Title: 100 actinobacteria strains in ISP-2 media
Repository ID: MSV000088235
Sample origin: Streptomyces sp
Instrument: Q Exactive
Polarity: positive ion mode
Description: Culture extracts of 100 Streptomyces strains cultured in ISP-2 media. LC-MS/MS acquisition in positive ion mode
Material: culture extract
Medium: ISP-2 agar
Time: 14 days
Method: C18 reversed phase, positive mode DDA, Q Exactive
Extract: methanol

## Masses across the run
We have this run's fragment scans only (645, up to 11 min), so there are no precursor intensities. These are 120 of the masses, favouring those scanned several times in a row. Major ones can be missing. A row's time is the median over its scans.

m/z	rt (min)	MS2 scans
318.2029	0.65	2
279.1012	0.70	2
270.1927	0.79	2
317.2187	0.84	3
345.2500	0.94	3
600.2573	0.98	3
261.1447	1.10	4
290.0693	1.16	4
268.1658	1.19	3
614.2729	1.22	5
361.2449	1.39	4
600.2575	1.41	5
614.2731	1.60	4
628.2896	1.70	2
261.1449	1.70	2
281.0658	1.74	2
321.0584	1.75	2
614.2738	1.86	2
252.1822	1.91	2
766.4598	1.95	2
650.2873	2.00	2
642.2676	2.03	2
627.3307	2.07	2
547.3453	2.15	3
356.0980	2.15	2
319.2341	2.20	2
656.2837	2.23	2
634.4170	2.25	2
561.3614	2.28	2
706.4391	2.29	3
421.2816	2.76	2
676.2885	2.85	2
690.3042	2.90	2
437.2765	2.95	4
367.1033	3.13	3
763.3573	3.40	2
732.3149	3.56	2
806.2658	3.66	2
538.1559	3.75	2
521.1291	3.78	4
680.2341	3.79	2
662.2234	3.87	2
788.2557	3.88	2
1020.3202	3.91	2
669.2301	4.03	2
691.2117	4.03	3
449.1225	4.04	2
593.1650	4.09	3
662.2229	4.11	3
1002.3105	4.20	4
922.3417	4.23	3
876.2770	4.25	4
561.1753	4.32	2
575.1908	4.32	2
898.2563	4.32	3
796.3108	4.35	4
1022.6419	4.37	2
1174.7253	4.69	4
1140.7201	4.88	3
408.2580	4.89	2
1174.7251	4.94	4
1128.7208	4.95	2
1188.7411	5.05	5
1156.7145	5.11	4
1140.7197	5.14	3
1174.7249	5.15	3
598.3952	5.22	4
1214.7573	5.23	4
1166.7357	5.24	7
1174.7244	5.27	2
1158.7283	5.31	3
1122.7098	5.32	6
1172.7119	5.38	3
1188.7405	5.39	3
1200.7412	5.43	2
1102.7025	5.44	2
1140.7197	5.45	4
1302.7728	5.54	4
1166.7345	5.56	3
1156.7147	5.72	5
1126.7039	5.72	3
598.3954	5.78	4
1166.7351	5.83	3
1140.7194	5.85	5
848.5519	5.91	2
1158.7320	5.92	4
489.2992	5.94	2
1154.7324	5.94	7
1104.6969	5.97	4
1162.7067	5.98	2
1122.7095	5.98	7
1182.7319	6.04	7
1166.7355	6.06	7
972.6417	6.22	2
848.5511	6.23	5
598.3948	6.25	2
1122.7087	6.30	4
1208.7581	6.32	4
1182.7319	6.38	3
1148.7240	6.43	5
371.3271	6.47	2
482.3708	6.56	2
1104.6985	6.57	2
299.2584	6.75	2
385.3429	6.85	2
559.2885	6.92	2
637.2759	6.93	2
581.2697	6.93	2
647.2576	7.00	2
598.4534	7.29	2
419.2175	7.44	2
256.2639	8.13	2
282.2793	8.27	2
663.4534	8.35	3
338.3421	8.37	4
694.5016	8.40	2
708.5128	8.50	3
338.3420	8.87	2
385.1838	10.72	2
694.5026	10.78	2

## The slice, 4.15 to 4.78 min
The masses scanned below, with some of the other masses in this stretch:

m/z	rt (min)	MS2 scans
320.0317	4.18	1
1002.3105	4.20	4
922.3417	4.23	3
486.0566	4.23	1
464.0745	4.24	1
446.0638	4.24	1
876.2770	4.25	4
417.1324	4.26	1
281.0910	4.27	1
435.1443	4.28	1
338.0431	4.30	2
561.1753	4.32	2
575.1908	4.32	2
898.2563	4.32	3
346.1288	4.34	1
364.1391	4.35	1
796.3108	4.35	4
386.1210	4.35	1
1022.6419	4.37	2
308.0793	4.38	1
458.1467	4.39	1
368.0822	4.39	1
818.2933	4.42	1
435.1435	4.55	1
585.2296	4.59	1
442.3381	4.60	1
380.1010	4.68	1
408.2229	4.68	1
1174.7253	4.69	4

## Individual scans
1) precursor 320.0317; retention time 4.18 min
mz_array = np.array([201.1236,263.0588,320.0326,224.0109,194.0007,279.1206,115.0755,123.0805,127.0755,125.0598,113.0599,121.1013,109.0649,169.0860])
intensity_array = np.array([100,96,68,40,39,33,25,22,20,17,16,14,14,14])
By mass alone: 115.0755 C6H11O2+, 113.0599 C6H9O2+, 109.0649 C7H9O+.

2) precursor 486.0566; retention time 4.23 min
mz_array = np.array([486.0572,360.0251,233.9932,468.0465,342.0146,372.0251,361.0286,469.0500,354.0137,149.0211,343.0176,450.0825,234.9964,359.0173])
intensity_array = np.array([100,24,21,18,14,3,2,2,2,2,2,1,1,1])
Precursor loses H2O to 468.0465. Formula candidates: C14H21N3O12PS+, score 0.10.

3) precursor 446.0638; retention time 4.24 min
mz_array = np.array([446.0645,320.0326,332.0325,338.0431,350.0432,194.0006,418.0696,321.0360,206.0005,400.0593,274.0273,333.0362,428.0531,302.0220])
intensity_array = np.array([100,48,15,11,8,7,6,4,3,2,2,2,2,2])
Precursor loses CO to 418.0696. Formula candidates: C21H17ClNO8+, score 0.22; C19H16N3O8S+, score 0.11.

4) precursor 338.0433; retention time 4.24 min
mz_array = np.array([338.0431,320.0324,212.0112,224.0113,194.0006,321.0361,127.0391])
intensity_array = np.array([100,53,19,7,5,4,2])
Precursor loses H2O to 320.0324. Formula candidates: C9H18NNaO7PS+, score 0.36; C13H12N3O6S+, score 0.25; C14H13NO7P+, score 0.18.

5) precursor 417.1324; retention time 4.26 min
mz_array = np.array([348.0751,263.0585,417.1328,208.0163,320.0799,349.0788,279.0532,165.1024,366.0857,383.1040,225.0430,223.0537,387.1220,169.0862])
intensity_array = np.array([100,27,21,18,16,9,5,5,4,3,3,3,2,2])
The ion is C20H22ClN4O4+. Likely class: Carboxylic acids and derivatives.
Peak formulas, by exact mass:
  165.1024 = C9H13N2O+
  208.0163 = C10H7ClNO2+
  263.0585 = C13H12ClN2O2+
  279.0532 = C13H12ClN2O3+
  320.0799 = C15H15ClN3O3+ (loss of C5H7NO)
  348.0751 = C16H15ClN3O4+ (loss of C4H7N)
  417.1328 = C20H22ClN4O4+ precursor

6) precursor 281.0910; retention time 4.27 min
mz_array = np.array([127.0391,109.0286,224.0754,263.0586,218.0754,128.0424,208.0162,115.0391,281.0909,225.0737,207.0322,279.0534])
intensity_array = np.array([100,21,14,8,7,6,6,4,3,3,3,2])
Best ion formula, uncertain: C16H13N2O3+. This scan alone may not settle the call.
Peak formulas, by exact mass:
  109.0286 = C6H5O2+
  115.0391 = C5H7O3+
  127.0391 = C6H7O3+
  281.0909 = C16H13N2O3+ precursor

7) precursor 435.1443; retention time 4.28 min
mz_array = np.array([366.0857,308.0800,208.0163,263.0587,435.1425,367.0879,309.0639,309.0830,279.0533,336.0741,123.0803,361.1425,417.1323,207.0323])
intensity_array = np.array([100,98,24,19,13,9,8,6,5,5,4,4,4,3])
Level 2: C20H23ClN4O5 | [M+H]+ | Cn1cc(C2=NC(C)(C(=O)NC(C(=O)O)C3CCCN3)CO2)c2c(O)cc(Cl)cc21 Stereochemistry is not determined. Belongs to Organic acids and derivatives / Carboxylic acids and derivatives.
Peak formulas, by exact mass:
  207.0323 = C10H8ClN2O+
  208.0163 = C10H7ClNO2+
  263.0587 = C13H12ClN2O2+ (piece *C1(C)COC(c2cn(C)c3cc(Cl)cc(O)c23)=N1)
  279.0533 = C13H12ClN2O3+
  308.0800 = C14H15ClN3O3+ (piece *NC(=O)C1(C)COC(c2cn(C)c3cc(Cl)cc(O)c23)=N1)
  309.0639 = C14H14ClN2O4+
  336.0741 = C15H15ClN3O4+ (loss of C5H9NO)
  361.1425 = C18H22ClN4O2+ (loss of C2H2O3)
  366.0857 = C16H17ClN3O5+ (loss of C4H7N)
  417.1323 = C20H22ClN4O4+ (loss of H2O)
  435.1425 = C20H24ClN4O5+ precursor

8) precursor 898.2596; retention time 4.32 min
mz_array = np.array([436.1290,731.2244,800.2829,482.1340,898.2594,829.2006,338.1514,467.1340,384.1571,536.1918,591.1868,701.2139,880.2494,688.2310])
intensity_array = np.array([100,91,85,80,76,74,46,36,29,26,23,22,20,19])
Precursor loses H2O to 880.2494, H3PO4 to 800.2829.

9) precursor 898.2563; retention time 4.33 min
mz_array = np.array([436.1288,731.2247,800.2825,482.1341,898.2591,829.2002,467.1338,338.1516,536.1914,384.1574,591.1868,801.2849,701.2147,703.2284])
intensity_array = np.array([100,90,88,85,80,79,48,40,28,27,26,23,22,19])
Precursor loses H3PO4 to 800.2825.

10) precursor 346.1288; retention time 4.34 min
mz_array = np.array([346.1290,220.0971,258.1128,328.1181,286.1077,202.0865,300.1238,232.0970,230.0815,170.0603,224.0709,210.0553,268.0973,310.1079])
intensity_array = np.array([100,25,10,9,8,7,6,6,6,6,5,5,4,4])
The ion is C18H20NO6+.
Peak formulas, by exact mass:
  170.0603 = C11H8NO+
  202.0865 = C12H12NO2+
  210.0553 = C13H8NO2+
  220.0971 = C12H14NO3+
  224.0709 = C14H10NO2+
  230.0815 = C13H12NO3+
  232.0970 = C13H14NO3+
  258.1128 = C15H16NO3+ (loss of C3H4O3)
  268.0973 = C16H14NO3+ (loss of C2H6O3)
  286.1077 = C16H16NO4+ (loss of C2H4O2)
  300.1238 = C17H18NO4+ (loss of CH2O2)
  310.1079 = C18H16NO4+ (loss of 2 H2O)
  328.1181 = C18H18NO5+ (loss of H2O)
  346.1290 = C18H20NO6+ precursor

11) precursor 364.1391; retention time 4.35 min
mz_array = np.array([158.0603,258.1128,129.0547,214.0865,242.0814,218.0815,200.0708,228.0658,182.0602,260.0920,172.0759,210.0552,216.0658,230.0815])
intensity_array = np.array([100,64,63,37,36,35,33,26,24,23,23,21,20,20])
Likely formula C18H21NO7 ([M+H]+, ion C18H22NO7+).
Peak formulas, by exact mass:
  129.0547 = C6H9O3+
  158.0603 = C10H8NO+
  172.0759 = C11H10NO+
  182.0602 = C12H8NO+
  200.0708 = C12H10NO2+
  214.0865 = C13H12NO2+
  216.0658 = C12H10NO3+
  218.0815 = C12H12NO3+
  228.0658 = C13H10NO3+
  230.0815 = C13H12NO3+
  242.0814 = C14H12NO3+
  258.1128 = C15H16NO3+
  260.0920 = C14H14NO4+

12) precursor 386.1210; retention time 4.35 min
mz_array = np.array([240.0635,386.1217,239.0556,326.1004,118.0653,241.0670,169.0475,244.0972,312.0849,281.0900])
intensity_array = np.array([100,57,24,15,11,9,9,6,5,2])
Comes out with scan 11, and the two masses fit one molecule, C18H21NO7, as [M+H]+ there and [M+Na]+ here. The ion is then C18H21NNaO7+.
Peak formulas, by exact mass:
  118.0653 = C8H8N+
  169.0475 = C6H10NaO4+
  239.0556 = C11H11O6+
  240.0635 = C12H11NNaO3+
  244.0972 = C14H14NO3+
  312.0849 = C15H15NNaO5+ (loss of C3H6O2)
  326.1004 = C16H17NNaO5+ (loss of C2H4O2)
  386.1217 = C18H21NNaO7+ precursor

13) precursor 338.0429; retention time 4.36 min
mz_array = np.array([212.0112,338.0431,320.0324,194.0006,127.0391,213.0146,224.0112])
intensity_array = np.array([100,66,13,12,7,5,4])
Precursor loses H2O to 320.0324. By mass alone: 127.0391 C6H7O3+. Formula candidates: C9H18NNaO7PS+, score 0.36; C15H13ClNO6+, score 0.11.

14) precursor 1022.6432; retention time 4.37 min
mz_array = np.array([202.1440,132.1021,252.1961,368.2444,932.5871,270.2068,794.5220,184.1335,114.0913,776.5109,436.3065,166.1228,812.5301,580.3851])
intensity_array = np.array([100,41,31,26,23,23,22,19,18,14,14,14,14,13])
By mass alone: 166.1228 C10H16NO+, 132.1021 C6H14NO2+.

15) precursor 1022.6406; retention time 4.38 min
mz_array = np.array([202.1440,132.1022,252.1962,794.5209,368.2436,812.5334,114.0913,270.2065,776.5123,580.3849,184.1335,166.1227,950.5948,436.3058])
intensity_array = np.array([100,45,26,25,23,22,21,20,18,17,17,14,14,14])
By mass alone: 132.1022 C6H14NO2+.

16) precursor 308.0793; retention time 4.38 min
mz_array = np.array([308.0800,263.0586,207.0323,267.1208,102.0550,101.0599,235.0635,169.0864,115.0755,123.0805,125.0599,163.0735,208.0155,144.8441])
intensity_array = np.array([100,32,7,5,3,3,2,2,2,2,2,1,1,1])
Best ion formula, uncertain: C14H15ClN3O3+.
Peak formulas, by exact mass:
  101.0599 = C5H9O2+
  102.0550 = C4H8NO2+
  115.0755 = C6H11O2+
  123.0805 = C8H11O+
  125.0599 = C7H9O2+
  169.0864 = C9H13O3+
  207.0323 = C10H8ClN2O+
  208.0155 = C10H7ClNO2+
  235.0635 = C12H12ClN2O+ (loss of C2H3NO2)
  263.0586 = C13H12ClN2O2+ (loss of CH3NO)
  308.0800 = C14H15ClN3O3+ precursor

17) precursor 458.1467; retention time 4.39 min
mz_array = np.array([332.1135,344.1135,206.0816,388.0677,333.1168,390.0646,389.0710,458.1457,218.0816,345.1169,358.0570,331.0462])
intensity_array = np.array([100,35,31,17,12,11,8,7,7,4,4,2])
Formula candidates: C23H24NO9+, score 0.15; C20H28NO9S+, score 0.11.

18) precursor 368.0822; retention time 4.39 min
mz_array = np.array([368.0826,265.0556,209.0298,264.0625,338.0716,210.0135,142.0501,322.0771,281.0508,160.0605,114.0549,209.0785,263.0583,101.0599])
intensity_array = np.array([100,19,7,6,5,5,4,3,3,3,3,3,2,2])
Precursor loses CH2O to 338.0716, CH2O2 to 322.0771. By mass alone: 142.0501 C6H8NO3+, 114.0549 C5H8NO2+, 101.0599 C5H9O2+.

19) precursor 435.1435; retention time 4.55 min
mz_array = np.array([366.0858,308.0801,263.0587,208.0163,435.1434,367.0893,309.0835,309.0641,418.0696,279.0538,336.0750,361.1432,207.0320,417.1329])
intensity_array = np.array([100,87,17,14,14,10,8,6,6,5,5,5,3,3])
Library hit: Cn1cc(C2=NC(C)(C(=O)NC(C(=O)O)C3CCCN3)CO2)c2c(O)cc(Cl)cc21; C20H23ClN4O5; [M+H]+. Stereochemistry is not determined. Compound class: Carboxylic acids and derivatives.
Peak formulas, by exact mass:
  207.0320 = C10H8ClN2O+
  208.0163 = C10H7ClNO2+
  263.0587 = C13H12ClN2O2+ (piece *C1(C)COC(c2cn(C)c3cc(Cl)cc(O)c23)=N1)
  279.0538 = C13H12ClN2O3+
  308.0801 = C14H15ClN3O3+ (piece *NC(=O)C1(C)COC(c2cn(C)c3cc(Cl)cc(O)c23)=N1)
  309.0641 = C14H14ClN2O4+
  336.0750 = C15H15ClN3O4+ (loss of C5H9NO)
  361.1432 = C18H22ClN4O2+ (loss of C2H2O3)
  366.0858 = C16H17ClN3O5+ (loss of C4H7N)
  417.1329 = C20H22ClN4O4+ (loss of H2O)
  435.1434 = C20H24ClN4O5+ precursor

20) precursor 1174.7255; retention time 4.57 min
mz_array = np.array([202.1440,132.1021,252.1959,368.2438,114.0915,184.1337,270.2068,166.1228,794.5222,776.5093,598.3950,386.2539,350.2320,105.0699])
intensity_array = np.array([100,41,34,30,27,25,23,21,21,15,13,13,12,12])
By mass alone: 166.1228 C10H16NO+, 132.1021 C6H14NO2+, 114.0915 C6H12NO+, 105.0699 C8H9+.

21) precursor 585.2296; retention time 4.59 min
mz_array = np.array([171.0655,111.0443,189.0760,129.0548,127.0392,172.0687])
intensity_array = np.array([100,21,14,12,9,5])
By mass alone: 129.0548 C6H9O3+, 127.0392 C6H7O3+, 111.0443 C6H7O2+. Formula candidates: C26H37N2O13+, score 0.47.

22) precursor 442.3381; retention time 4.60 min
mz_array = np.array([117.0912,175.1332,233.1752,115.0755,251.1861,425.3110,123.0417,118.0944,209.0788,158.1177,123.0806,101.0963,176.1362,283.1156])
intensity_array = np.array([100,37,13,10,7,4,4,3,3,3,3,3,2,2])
[M+NH4]+ of C21H44O8, probably PPG (7), CC(O)COC(C)COC(C)COC(C)COC(C)COC(C)COC(C)CO. Likely class: Organooxygen compounds.
Peak formulas, by exact mass:
  115.0755 = C6H11O2+
  117.0912 = C6H13O2+
  175.1332 = C9H19O3+
  233.1752 = C12H25O4+
  251.1861 = C12H27O5+
  425.3110 = C21H45O8+ (loss of NH3)
Structure candidates for C21H44O8 [M+NH4]+, most likely first:
  PPG (7), CC(O)COC(C)COC(C)COC(C)COC(C)COC(C)COC(C)CO 0.74
  CC(O)COCC(C)OCC(C)OCC(C)OCC(C)OCC(C)OCC(C)O 0.04
  not listed 0.22

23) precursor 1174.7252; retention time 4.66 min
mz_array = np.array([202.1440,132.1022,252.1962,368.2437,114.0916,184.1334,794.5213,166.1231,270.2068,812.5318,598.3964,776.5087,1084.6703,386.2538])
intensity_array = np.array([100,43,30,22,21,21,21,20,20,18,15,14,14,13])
By mass alone: 166.1231 C10H16NO+, 132.1022 C6H14NO2+, 114.0916 C6H12NO+.

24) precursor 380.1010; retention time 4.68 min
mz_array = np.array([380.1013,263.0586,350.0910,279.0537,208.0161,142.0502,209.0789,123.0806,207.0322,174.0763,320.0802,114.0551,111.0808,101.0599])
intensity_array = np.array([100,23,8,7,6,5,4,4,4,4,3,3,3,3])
Precursor loses CH2O to 350.0910, C2H4O2 to 320.0802. By mass alone: 142.0502 C6H8NO3+, 123.0806 C8H11O+, 114.0551 C5H8NO2+, 111.0808 C7H11O+, 101.0599 C5H9O2+. Formula candidates: C14H22NO9S+, score 0.42; C16H19N3O6P+, score 0.10.

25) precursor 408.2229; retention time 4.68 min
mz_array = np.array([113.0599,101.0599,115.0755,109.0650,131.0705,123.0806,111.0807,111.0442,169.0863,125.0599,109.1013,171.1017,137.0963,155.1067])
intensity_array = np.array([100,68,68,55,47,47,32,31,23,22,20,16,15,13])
Likely formula C18H30O9 ([M+NH4]+, ion C18H34NO9+).
Peak formulas, by exact mass:
  101.0599 = C5H9O2+
  109.0650 = C7H9O+
  109.1013 = C8H13+
  111.0442 = C6H7O2+
  111.0807 = C7H11O+
  113.0599 = C6H9O2+
  115.0755 = C6H11O2+
  123.0806 = C8H11O+
  125.0599 = C7H9O2+
  131.0705 = C6H11O3+
  137.0963 = C9H13O+
  155.1067 = C9H15O2+
  169.0863 = C9H13O3+
  171.1017 = C9H15O3+

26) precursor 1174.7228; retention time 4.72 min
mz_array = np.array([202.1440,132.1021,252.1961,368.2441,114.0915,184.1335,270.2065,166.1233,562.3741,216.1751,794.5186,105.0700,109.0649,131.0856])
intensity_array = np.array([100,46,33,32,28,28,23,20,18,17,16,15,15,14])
By mass alone: 166.1233 C10H16NO+, 132.1021 C6H14NO2+, 131.0856 C10H11+, 114.0915 C6H12NO+, 109.0649 C7H9O+, 105.0700 C8H9+.

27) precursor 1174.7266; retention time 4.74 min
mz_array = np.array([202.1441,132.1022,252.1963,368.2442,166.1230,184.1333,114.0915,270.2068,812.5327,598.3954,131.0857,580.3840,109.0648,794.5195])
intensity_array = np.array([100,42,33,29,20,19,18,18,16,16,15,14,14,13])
By mass alone: 166.1230 C10H16NO+, 132.1022 C6H14NO2+, 131.0857 C10H11+, 114.0915 C6H12NO+, 109.0648 C7H9O+.

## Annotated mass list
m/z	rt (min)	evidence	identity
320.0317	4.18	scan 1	unassigned
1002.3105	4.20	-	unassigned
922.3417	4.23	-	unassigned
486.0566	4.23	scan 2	unassigned
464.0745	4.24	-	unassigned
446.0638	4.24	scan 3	unassigned
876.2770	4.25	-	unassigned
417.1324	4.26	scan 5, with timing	probably [M+H-H2O]+ of the molecule that gives 435.1443 (C20H23ClN4O5)
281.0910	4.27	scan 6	tentatively C16H13N2O3+
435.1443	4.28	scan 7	putatively Cn1cc(C2=NC(C)(C(=O)NC(C(=O)O)C3CCCN3)CO2)c2c(O)cc(Cl)cc21, C20H23ClN4O5 [M+H]+
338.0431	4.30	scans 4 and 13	unassigned
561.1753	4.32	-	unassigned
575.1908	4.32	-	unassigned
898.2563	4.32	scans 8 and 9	unassigned
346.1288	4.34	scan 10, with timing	probably [M+H-H2O]+ of the molecule that gives 364.1391 (C18H21NO7)
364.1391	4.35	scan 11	probably C18H21NO7 [M+H]+
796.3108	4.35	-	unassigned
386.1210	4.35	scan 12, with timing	probably [M+Na]+ of the molecule that gives 364.1391 (C18H21NO7)
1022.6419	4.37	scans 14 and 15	unassigned
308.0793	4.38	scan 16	tentatively C14H15ClN3O3+
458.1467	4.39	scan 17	unassigned
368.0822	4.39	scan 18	unassigned
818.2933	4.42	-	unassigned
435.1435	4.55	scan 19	putatively Cn1cc(C2=NC(C)(C(=O)NC(C(=O)O)C3CCCN3)CO2)c2c(O)cc(Cl)cc21, C20H23ClN4O5 [M+H]+
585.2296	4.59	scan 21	unassigned
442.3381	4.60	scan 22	likely PPG (7), C21H44O8 [M+NH4]+, usually a lab contaminant
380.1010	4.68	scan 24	unassigned
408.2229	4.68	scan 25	probably C18H30O9 [M+NH4]+
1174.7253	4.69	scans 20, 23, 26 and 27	unassigned

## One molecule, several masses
- At 4.28 min, 2 masses probably come from one molecule, putatively Cn1cc(C2=NC(C)(C(=O)NC(C(=O)O)C3CCCN3)CO2)c2c(O)cc(Cl)cc21 (C20H23ClN4O5): 435.1443 [M+H]+ and 417.1324 [M+H-H2O]+.
- At 4.35 min, 3 masses probably come from one molecule, C18H21NO7: 364.1391 [M+H]+, 386.1210 [M+Na]+ and 346.1288 [M+H-H2O]+.